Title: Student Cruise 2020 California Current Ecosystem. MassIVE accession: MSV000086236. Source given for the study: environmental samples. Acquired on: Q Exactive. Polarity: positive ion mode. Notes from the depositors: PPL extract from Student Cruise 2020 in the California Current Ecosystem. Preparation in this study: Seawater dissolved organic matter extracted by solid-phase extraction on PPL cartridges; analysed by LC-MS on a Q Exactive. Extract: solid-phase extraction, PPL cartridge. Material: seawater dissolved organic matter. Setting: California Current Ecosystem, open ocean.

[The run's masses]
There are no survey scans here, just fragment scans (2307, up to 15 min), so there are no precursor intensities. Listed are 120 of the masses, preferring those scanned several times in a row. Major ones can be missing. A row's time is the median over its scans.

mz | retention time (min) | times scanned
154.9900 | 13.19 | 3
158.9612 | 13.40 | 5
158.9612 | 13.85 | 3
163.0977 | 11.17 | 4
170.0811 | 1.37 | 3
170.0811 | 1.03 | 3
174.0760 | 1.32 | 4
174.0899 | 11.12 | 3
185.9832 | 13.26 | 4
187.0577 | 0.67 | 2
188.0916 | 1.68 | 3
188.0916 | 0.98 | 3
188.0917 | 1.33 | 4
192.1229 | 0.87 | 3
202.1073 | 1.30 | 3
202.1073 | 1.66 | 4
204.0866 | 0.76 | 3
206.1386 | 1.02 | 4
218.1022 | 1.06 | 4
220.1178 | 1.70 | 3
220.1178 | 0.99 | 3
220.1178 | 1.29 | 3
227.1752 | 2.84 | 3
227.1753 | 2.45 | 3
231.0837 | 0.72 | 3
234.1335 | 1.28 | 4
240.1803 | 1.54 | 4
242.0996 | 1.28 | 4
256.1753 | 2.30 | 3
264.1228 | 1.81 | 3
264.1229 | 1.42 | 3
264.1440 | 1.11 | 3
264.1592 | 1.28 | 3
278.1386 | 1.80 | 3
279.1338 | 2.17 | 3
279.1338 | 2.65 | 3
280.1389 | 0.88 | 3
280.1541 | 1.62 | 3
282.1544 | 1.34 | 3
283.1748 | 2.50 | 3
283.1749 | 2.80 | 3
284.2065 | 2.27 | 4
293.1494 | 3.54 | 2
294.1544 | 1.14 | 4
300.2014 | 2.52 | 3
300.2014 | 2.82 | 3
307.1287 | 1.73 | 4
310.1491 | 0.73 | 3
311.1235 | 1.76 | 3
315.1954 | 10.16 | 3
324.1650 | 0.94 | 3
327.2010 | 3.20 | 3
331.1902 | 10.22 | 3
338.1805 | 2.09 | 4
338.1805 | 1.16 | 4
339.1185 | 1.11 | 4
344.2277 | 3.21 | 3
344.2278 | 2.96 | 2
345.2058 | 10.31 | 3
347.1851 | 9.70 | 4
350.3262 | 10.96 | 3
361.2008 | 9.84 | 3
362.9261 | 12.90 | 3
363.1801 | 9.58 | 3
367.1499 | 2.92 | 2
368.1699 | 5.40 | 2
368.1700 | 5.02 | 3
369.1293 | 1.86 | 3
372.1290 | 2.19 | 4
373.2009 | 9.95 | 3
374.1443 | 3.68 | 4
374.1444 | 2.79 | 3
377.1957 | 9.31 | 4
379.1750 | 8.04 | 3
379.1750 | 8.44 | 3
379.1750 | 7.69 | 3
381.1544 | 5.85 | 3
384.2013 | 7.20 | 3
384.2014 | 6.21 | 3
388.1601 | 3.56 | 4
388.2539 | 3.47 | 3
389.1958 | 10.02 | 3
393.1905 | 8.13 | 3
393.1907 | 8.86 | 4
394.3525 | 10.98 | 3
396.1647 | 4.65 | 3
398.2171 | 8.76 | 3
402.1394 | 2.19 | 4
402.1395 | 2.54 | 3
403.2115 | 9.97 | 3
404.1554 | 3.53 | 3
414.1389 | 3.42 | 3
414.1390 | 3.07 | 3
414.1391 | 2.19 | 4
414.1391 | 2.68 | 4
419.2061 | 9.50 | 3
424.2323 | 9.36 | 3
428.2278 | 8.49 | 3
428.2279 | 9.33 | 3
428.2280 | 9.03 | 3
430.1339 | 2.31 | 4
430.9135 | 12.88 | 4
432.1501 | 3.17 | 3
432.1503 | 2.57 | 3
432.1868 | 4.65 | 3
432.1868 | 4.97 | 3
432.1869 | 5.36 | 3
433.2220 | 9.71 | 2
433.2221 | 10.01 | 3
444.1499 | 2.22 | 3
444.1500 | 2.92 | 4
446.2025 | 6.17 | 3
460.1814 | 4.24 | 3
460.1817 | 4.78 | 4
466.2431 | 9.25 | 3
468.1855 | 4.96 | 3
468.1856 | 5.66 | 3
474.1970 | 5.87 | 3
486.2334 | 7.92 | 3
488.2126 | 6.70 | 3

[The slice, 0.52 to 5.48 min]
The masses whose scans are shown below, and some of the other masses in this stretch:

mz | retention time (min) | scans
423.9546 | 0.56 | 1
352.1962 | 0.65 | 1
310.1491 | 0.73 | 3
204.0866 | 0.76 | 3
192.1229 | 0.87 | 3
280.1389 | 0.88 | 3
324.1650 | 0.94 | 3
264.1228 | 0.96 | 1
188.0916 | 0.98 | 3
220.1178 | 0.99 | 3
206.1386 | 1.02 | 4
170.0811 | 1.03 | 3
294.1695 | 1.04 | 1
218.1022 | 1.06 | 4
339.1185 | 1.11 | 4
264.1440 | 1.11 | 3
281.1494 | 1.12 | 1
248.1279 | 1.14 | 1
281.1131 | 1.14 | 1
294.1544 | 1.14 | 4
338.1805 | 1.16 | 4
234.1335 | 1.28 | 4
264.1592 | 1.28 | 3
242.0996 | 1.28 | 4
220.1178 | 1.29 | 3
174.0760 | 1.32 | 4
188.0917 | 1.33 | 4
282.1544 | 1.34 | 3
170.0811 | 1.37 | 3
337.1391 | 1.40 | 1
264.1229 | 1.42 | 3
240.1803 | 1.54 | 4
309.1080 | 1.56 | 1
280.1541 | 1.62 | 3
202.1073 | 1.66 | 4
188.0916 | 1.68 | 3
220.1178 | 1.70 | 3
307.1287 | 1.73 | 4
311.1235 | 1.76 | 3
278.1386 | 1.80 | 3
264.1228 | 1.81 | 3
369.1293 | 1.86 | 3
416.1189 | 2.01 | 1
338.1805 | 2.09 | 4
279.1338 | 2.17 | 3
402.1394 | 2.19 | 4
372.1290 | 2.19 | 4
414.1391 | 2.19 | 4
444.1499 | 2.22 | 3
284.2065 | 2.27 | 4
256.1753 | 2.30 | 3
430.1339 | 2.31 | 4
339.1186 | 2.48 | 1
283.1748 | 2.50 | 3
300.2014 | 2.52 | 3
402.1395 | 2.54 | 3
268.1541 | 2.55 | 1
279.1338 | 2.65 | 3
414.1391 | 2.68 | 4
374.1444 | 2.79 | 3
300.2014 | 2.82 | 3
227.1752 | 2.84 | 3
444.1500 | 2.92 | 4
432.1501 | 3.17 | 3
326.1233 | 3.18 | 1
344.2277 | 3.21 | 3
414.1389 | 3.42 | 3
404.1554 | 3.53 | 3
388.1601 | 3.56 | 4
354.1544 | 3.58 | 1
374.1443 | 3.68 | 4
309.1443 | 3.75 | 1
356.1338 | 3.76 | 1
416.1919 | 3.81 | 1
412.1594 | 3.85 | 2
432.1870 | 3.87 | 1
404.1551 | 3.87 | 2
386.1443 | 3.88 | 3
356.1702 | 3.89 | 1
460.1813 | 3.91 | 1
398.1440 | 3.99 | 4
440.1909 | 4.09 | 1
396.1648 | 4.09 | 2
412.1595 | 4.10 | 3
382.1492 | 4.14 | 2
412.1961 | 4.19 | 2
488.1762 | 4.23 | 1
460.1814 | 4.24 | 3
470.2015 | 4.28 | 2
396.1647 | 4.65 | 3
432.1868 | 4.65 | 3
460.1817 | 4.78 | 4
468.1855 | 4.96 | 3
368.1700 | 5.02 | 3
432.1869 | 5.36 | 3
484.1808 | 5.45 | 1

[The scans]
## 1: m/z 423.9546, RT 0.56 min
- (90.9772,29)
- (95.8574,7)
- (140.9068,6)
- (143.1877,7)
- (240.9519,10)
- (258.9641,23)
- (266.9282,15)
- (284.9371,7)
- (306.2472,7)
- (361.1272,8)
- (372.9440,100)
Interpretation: Likely inorganic or metal-containing ion.

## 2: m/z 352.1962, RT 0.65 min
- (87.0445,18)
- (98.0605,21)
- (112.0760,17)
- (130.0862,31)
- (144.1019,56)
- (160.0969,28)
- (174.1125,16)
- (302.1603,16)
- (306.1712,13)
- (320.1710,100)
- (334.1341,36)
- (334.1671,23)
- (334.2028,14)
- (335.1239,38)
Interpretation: C15H30NO8+; most likely C15H29NO8 as [M+H]+. No structure assigned. Class: Organooxygen compounds. This scan alone may not settle the call.
Annotated peaks: 320.1710 = C14H26NO7+ loss of CH4O; 302.1603 = C14H24NO6+; 174.1125 = C8H16NO3+; 160.0969 = C7H14NO3+; 144.1019 = C7H14NO2+; 130.0862 = C6H12NO2+; 112.0760 = C6H10NO+; 98.0605 = C5H8NO+; 87.0445 = C4H7O2+

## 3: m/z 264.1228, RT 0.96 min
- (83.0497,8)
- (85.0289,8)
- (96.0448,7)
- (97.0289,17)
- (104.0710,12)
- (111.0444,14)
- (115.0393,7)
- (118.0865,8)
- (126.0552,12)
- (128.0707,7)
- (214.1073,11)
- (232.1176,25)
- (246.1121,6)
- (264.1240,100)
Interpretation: Composition C14H18NO4+; not identified further.
Annotated peaks: 264.1240 = C14H18NO4+ (precursor); 214.1073 = C10H16NO4+ loss of C4H2; 128.0707 = C6H10NO2+; 126.0552 = C6H8NO2+; 118.0865 = C5H12NO2+; 115.0393 = C5H7O3+; 111.0444 = C6H7O2+; 104.0710 = C4H10NO2+; 97.0289 = C5H5O2+; 96.0448 = C5H6NO+; 85.0289 = C4H5O2+; 83.0497 = C5H7O+

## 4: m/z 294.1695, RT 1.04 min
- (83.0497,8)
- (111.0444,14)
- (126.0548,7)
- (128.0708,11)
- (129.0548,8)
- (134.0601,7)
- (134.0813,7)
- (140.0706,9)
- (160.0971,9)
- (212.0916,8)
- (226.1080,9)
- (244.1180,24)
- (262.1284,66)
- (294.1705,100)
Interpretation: Ion formula probably C16H24NO4+.
Annotated peaks: 294.1705 = C16H24NO4+ (precursor); 226.1080 = C11H16NO4+ loss of C5H8; 212.0916 = C10H14NO4+ loss of C6H10; 160.0971 = C7H14NO3+; 140.0706 = C7H10NO2+; 134.0813 = C5H12NO3+; 134.0601 = C8H8NO+; 129.0548 = C6H9O3+; 128.0708 = C6H10NO2+; 126.0548 = C6H8NO2+; 111.0444 = C6H7O2+; 83.0497 = C5H7O+

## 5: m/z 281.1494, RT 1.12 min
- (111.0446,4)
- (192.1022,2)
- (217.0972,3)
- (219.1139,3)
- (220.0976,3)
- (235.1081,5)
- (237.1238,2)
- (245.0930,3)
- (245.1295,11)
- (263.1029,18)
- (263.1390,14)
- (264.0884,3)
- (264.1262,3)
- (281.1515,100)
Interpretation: Composition C14H21N2O4+; not identified further.
Annotated peaks: 281.1515 = C14H21N2O4+ (precursor); 263.1390 = C14H19N2O3+ loss of H2O; 245.1295 = C14H17N2O2+ loss of 2 H2O; 237.1238 = C12H17N2O3+ loss of C2H4O; 235.1081 = C12H15N2O3+ loss of C2H6O; 220.0976 = C12H14NO3+ loss of C2H7NO; 219.1139 = C12H15N2O2+ loss of C2H6O2; 217.0972 = C12H13N2O2+; 192.1022 = C11H14NO2+ loss of C3H7NO2; 111.0446 = C6H7O2+

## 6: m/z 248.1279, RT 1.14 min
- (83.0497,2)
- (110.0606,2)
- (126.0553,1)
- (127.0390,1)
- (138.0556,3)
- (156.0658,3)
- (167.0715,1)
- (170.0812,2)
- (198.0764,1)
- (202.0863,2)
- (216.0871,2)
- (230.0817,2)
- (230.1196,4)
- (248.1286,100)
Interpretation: C14H18NO3+; most likely C14H17NO3 as [M+H]+. No structure assigned.
Annotated peaks: 248.1286 = C14H18NO3+ (precursor); 202.0863 = C12H12NO2+ loss of C2H6O; 170.0812 = C8H12NO3+ loss of C6H6; 167.0715 = C9H11O3+ loss of C5H7N; 156.0658 = C7H10NO3+ loss of C7H8; 138.0556 = C7H8NO2+; 127.0390 = C6H7O3+; 126.0553 = C6H8NO2+; 110.0606 = C6H8NO+; 83.0497 = C5H7O+

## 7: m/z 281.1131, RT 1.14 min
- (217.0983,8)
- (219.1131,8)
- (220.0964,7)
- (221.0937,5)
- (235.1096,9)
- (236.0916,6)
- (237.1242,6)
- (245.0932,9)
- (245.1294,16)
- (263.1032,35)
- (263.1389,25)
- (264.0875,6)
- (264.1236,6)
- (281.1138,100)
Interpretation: Composition C13H17N2O5+; not identified further. This scan alone may not settle the call.
Annotated peaks: 281.1138 = C13H17N2O5+ (precursor); 264.0875 = C13H14NO5+ loss of NH3; 263.1032 = C13H15N2O4+ loss of H2O; 245.0932 = C13H13N2O3+ loss of 2 H2O; 237.1242 = C12H17N2O3+ loss of CO2; 236.0916 = C12H14NO4+ loss of CH3NO; 221.0937 = C11H13N2O3+ loss of C2H4O2; 219.1131 = C12H15N2O2+ loss of CH2O3; 217.0983 = C12H13N2O2+ loss of CH2O2 + H2O

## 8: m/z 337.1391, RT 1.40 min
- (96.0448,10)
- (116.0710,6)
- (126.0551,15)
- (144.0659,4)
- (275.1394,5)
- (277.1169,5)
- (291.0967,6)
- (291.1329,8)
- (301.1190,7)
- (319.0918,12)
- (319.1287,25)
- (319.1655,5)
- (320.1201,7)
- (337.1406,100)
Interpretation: Ion formula probably C16H21N2O6+.
Annotated peaks: 337.1406 = C16H21N2O6+ (precursor); 301.1190 = C16H17N2O4+ loss of 2 H2O; 275.1394 = C15H19N2O3+ loss of CH2O3; 144.0659 = C6H10NO3+; 126.0551 = C6H8NO2+; 116.0710 = C5H10NO2+; 96.0448 = C5H6NO+

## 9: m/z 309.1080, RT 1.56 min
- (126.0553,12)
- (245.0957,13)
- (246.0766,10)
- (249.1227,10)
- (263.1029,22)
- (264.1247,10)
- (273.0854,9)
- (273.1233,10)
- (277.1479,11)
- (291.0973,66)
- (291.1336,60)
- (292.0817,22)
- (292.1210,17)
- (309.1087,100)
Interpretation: Composition C14H17N2O6+; not identified further.

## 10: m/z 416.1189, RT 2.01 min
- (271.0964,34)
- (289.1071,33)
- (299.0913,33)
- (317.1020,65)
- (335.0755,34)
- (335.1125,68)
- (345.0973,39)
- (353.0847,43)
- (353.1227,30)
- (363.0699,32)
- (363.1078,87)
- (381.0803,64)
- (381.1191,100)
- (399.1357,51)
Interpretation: C17H22NO11+; most likely C17H18O11 as [M+NH4]+. No structure assigned.

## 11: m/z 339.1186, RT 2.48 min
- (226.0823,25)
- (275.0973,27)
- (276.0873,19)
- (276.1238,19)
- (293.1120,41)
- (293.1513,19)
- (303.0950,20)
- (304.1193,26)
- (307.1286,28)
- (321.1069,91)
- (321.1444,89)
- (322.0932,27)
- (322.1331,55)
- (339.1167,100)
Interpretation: Precursor loses NH3 to 322.0932.

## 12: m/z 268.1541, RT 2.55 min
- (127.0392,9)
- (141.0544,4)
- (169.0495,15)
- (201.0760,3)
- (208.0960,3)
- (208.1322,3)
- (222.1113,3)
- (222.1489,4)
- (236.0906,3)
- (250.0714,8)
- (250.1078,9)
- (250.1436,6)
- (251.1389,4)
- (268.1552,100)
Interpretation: Ion formula probably C14H22NO4+.

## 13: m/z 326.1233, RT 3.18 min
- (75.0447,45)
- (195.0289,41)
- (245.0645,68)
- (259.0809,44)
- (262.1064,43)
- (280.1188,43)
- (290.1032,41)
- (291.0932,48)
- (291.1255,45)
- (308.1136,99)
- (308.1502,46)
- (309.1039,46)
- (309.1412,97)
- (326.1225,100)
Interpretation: Ion formula probably C15H20NO7+.
Annotated peaks: 326.1225 = C15H20NO7+ (precursor); 308.1136 = C15H18NO6+ loss of H2O; 290.1032 = C15H16NO5+ loss of 2 H2O; 280.1188 = C14H18NO5+ loss of CH2O2; 195.0289 = C9H7O5+; 75.0447 = C3H7O2+

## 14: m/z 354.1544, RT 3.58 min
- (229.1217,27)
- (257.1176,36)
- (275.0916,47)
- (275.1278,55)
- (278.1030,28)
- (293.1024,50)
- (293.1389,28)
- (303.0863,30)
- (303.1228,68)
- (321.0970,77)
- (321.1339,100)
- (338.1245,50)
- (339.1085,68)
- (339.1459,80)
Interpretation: Ion formula probably C17H24NO7+.
Annotated peaks: 338.1245 = C16H20NO7+ loss of CH4; 293.1389 = C16H21O5+ loss of CH3NO2; 293.1024 = C15H17O6+ loss of C2H7NO; 278.1030 = C14H16NO5+ loss of C3H8O2; 275.1278 = C16H19O4+ loss of CH5NO3; 275.0916 = C15H15O5+; 257.1176 = C16H17O3+

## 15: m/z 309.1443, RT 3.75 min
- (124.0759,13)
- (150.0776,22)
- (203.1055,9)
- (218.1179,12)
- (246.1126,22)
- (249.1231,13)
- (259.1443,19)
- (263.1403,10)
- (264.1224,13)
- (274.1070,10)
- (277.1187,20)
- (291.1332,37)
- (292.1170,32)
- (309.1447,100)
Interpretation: Composition C15H21N2O5+; not identified further. This scan alone may not settle the call.
Annotated peaks: 309.1447 = C15H21N2O5+ (precursor); 277.1187 = C14H17N2O4+ loss of CH4O; 263.1403 = C14H19N2O3+ loss of CH2O2; 246.1126 = C14H16NO3+ loss of CH5NO2; 218.1179 = C13H16NO2+ loss of C2H5NO3; 124.0759 = C7H10NO+

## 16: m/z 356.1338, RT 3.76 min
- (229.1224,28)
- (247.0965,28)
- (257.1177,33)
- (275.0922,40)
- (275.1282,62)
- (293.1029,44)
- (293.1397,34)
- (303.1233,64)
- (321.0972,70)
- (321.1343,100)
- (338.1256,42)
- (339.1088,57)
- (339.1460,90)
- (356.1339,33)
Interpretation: Composition C16H22NO8+; not identified further.
Annotated peaks: 356.1339 = C16H22NO8+ (precursor); 339.1088 = C16H19O8+ loss of NH3; 338.1256 = C16H20NO7+ loss of H2O; 321.0972 = C16H17O7+ loss of H2O + NH3; 293.1029 = C15H17O6+ loss of CH5NO2; 275.0922 = C15H15O5+; 247.0965 = C14H15O4+; 229.1224 = C15H17O2+

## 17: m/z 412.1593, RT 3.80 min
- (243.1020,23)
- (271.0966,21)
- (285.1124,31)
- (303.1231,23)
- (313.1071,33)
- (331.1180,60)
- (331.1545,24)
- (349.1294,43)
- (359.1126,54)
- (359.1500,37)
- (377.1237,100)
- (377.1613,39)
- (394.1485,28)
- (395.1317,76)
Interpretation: C19H26NO9+; most likely C19H22O9 as [M+NH4]+. No structure assigned.
Annotated peaks: 377.1237 = C19H21O8+ loss of H2O + NH3; 359.1126 = C19H19O7+ loss of 2 H2O + NH3; 349.1294 = C18H21O7+ loss of CH5NO2; 331.1180 = C18H19O6+; 313.1071 = C18H17O5+; 303.1231 = C17H19O5+; 285.1124 = C17H17O4+; 271.0966 = C16H15O4+; 243.1020 = C15H15O3+

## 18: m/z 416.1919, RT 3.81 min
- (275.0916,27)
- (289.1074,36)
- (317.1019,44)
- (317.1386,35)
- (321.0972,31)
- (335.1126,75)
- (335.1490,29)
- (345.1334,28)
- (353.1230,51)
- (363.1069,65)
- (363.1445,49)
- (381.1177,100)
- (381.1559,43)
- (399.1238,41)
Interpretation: C19H30NO9+; most likely C19H26O9 as [M+NH4]+. No structure assigned.
Annotated peaks: 381.1559 = C19H25O8+ loss of H2O + NH3; 363.1445 = C19H23O7+ loss of 2 H2O + NH3; 353.1230 = C17H21O8+; 345.1334 = C19H21O6+; 335.1490 = C18H23O6+; 335.1126 = C17H19O7+; 321.0972 = C16H17O7+; 317.1386 = C18H21O5+; 317.1019 = C17H17O6+; 289.1074 = C16H17O5+

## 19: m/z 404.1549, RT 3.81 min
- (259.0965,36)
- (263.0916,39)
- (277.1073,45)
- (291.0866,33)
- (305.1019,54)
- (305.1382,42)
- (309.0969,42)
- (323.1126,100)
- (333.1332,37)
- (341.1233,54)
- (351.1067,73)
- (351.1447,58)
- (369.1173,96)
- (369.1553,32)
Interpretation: C17H26NO10+; most likely C17H22O10 as [M+NH4]+. No structure assigned.

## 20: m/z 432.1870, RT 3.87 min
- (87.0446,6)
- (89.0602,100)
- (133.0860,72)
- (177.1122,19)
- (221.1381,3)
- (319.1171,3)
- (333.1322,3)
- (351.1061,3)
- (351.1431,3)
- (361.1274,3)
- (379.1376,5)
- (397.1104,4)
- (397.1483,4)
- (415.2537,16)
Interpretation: Ion formula probably C19H30NO10+.
Annotated peaks: 177.1122 = C8H17O4+; 133.0860 = C6H13O3+; 89.0602 = C4H9O2+; 87.0446 = C4H7O2+

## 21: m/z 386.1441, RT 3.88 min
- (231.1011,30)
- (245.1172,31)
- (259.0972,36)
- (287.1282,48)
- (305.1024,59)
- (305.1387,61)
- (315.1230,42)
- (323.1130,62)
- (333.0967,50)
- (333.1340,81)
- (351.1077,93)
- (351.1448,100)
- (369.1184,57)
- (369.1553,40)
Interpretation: C17H24NO9+; most likely C17H20O9 as [M+NH4]+. No structure assigned.
Annotated peaks: 369.1184 = C17H21O9+ loss of NH3; 351.1077 = C17H19O8+ loss of H2O + NH3; 323.1130 = C16H19O7+ loss of CH5NO2; 305.1024 = C16H17O6+; 259.0972 = C15H15O4+; 245.1172 = C15H17O3+

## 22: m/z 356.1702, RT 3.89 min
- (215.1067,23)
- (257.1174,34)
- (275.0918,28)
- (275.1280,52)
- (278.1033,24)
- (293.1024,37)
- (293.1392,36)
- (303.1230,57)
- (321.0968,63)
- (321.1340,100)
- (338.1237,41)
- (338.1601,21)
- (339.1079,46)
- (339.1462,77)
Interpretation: Precursor loses H2O to 338.1601, H2O + NH3 to 321.1340.

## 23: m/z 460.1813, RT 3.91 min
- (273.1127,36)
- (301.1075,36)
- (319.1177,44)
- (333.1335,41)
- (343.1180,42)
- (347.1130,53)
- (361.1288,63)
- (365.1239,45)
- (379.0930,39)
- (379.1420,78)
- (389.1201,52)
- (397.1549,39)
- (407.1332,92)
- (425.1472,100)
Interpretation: C20H30NO11+; most likely C20H26O11 as [M+NH4]+. No structure assigned.

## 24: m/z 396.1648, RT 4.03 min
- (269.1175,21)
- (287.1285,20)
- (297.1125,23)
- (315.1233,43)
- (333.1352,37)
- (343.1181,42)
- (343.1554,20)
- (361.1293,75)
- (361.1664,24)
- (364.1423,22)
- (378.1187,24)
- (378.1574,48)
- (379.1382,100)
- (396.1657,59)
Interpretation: C19H26NO8+; most likely C19H22O8 as [M+NH4]+. No structure assigned.
Annotated peaks: 396.1657 = C19H26NO8+ (precursor); 361.1293 = C19H21O7+ loss of H2O + NH3; 343.1181 = C19H19O6+ loss of 2 H2O + NH3; 333.1352 = C18H21O6+ loss of CH5NO2; 315.1233 = C18H19O5+; 297.1125 = C18H17O4+; 287.1285 = C17H19O4+; 269.1175 = C17H17O3+

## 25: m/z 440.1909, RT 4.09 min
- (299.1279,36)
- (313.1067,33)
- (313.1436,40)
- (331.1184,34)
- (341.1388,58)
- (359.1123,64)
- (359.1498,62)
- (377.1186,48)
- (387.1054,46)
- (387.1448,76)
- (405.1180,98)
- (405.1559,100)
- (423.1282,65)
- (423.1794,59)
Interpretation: C21H30NO9+; most likely C21H26O9 as [M+NH4]+. No structure assigned.

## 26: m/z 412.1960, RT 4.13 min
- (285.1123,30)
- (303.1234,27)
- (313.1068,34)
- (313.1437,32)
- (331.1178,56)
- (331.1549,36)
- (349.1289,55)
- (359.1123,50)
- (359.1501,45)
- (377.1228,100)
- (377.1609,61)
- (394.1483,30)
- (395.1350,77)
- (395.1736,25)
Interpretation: C20H30NO8+; most likely C20H26O8 as [M+NH4]+. No structure assigned.

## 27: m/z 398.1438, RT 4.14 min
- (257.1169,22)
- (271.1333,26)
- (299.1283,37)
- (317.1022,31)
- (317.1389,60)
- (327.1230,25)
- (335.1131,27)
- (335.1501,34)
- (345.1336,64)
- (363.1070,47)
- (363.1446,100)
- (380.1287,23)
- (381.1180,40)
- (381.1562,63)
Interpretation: Composition C18H24NO9+; not identified further.

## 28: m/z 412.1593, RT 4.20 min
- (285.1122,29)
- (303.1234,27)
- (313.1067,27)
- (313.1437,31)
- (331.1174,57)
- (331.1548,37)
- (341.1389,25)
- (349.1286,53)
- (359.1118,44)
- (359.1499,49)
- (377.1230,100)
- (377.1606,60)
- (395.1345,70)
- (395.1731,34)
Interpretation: C19H26NO9+; most likely C19H22O9 as [M+NH4]+. No structure assigned.
Annotated peaks: 395.1345 = C19H23O9+ loss of NH3; 377.1230 = C19H21O8+ loss of H2O + NH3; 349.1286 = C18H21O7+ loss of CH5NO2; 303.1234 = C17H19O5+; 285.1122 = C17H17O4+

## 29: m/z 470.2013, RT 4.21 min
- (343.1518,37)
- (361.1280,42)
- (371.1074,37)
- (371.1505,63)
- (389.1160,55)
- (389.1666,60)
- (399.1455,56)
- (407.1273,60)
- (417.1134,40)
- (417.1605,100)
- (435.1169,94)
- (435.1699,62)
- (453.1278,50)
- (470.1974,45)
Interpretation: C22H32NO10+; most likely C22H28O10 as [M+NH4]+. No structure assigned.

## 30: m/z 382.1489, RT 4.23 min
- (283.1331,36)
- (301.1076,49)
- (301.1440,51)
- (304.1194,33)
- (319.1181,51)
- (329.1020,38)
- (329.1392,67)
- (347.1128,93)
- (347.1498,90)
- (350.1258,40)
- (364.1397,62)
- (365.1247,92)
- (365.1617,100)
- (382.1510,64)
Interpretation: Composition C18H24NO8+; not identified further.
Annotated peaks: 382.1510 = C18H24NO8+ (precursor); 365.1247 = C18H21O8+ loss of NH3; 364.1397 = C18H22NO7+ loss of H2O; 347.1128 = C18H19O7+ loss of H2O + NH3; 329.1020 = C18H17O6+ loss of 2 H2O + NH3; 319.1181 = C17H19O6+ loss of CH5NO2; 304.1194 = C16H18NO5+ loss of C2H6O3; 301.1076 = C17H17O5+

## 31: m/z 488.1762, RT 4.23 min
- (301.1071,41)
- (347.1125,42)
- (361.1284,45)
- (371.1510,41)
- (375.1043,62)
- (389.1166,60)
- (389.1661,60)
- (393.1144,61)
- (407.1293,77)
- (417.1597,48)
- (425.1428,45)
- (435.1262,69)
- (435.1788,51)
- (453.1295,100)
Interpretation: Composition C21H30NO12+; not identified further. This scan alone may not settle the call.

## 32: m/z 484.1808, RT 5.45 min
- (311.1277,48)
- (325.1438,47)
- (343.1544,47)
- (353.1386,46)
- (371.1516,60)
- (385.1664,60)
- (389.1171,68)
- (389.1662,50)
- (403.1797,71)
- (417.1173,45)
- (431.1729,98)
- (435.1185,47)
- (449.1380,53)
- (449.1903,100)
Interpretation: Ion formula probably C22H30NO11+.

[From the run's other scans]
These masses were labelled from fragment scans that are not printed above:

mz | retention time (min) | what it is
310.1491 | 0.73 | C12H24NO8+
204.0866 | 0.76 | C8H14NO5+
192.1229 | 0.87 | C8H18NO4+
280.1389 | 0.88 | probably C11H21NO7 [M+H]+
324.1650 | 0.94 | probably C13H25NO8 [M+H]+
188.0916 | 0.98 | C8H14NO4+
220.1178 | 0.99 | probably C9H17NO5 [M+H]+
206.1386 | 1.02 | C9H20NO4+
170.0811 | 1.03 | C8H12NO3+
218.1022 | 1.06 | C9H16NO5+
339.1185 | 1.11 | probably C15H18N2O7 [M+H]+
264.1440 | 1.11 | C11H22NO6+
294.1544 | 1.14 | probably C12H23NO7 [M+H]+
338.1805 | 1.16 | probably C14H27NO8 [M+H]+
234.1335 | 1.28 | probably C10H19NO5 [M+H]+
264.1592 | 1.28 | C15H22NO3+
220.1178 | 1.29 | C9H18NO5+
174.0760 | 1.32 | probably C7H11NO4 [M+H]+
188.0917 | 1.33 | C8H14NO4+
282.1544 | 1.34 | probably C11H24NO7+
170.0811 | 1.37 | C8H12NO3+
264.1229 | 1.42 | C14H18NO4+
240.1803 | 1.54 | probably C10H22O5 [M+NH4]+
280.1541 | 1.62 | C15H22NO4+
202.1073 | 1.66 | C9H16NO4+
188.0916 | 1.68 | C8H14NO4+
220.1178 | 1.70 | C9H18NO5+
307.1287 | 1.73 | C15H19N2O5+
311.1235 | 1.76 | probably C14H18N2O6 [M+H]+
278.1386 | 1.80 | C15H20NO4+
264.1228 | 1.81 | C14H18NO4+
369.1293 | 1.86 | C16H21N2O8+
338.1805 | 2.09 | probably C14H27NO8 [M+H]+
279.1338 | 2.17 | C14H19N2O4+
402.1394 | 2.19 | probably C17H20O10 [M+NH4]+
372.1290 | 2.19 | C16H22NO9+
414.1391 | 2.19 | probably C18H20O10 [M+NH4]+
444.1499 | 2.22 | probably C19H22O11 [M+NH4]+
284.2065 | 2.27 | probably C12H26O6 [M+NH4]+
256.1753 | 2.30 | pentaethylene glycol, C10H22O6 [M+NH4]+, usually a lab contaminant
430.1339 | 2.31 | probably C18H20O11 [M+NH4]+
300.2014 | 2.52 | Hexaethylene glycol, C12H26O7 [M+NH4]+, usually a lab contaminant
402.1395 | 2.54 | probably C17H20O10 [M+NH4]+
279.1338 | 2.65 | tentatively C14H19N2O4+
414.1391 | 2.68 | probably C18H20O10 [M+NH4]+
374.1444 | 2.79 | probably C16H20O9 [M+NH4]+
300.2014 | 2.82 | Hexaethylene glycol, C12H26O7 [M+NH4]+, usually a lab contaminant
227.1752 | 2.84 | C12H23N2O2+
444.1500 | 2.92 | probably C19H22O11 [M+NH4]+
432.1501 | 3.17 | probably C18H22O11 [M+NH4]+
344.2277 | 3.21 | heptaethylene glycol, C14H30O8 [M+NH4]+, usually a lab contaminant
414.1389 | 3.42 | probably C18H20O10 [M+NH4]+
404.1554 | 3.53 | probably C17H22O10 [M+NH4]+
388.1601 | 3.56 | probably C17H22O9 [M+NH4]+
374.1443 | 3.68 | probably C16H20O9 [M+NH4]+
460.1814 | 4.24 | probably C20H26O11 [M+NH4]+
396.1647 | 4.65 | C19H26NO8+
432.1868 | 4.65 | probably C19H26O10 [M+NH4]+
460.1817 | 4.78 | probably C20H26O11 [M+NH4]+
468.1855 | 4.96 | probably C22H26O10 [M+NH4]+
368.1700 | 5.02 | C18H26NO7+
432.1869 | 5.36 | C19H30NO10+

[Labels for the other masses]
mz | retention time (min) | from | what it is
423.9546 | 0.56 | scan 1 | probably an inorganic or metal-containing ion
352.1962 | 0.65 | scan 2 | probably C15H29NO8 [M+H]+
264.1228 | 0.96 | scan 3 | C14H18NO4+
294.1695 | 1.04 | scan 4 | tentatively C16H24NO4+
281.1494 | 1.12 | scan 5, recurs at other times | C14H21N2O4+ (perhaps background, or a peak's tail)
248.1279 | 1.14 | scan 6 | probably C14H17NO3 [M+H]+
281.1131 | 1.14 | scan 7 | probably C13H17N2O5+
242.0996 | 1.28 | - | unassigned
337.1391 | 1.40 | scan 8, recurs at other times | tentatively C16H21N2O6+ (perhaps background, or a peak's tail)
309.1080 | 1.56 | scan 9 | probably C14H17N2O6+
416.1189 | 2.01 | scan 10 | probably C17H18O11 [M+NH4]+
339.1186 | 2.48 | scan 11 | unassigned
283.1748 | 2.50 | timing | probably [M+H]+ of the molecule that gives 300.2014 (Hexaethylene glycol), usually a lab contaminant
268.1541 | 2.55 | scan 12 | tentatively C14H22NO4+
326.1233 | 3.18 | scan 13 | tentatively C15H20NO7+
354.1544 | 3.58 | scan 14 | tentatively C17H24NO7+
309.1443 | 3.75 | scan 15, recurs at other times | probably C15H21N2O5+ (perhaps background, or a peak's tail)
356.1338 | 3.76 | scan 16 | C16H22NO8+
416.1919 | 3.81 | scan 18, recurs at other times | probably C19H26O9 [M+NH4]+ (perhaps background, or a peak's tail)
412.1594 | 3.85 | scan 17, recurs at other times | probably C19H22O9 [M+NH4]+ (perhaps background, or a peak's tail)
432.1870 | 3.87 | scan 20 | tentatively C19H30NO10+
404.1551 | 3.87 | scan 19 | probably C17H22O10 [M+NH4]+
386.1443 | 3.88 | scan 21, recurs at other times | probably C17H20O9 [M+NH4]+ (perhaps background, or a peak's tail)
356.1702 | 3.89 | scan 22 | unassigned
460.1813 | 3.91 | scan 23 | probably C20H26O11 [M+NH4]+
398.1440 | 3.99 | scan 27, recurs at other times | probably C18H24NO9+ (perhaps background, or a peak's tail)
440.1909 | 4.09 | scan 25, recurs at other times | probably C21H26O9 [M+NH4]+ (perhaps background, or a peak's tail)
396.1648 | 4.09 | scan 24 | probably C19H22O8 [M+NH4]+
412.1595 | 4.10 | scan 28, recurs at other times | probably C19H22O9 [M+NH4]+ (perhaps background, or a peak's tail)
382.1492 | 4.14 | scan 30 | C18H24NO8+
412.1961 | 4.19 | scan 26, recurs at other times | probably C20H26O8 [M+NH4]+ (perhaps background, or a peak's tail)
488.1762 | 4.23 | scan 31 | probably C21H30NO12+
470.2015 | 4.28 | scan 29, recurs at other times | probably C22H28O10 [M+NH4]+ (perhaps background, or a peak's tail)
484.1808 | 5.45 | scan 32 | tentatively C22H30NO11+

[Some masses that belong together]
- At 2.52 min, 2 masses probably come from one molecule, Hexaethylene glycol (C12H26O7), usually a lab contaminant: 300.2014 [M+NH4]+ and 283.1748 [M+H]+.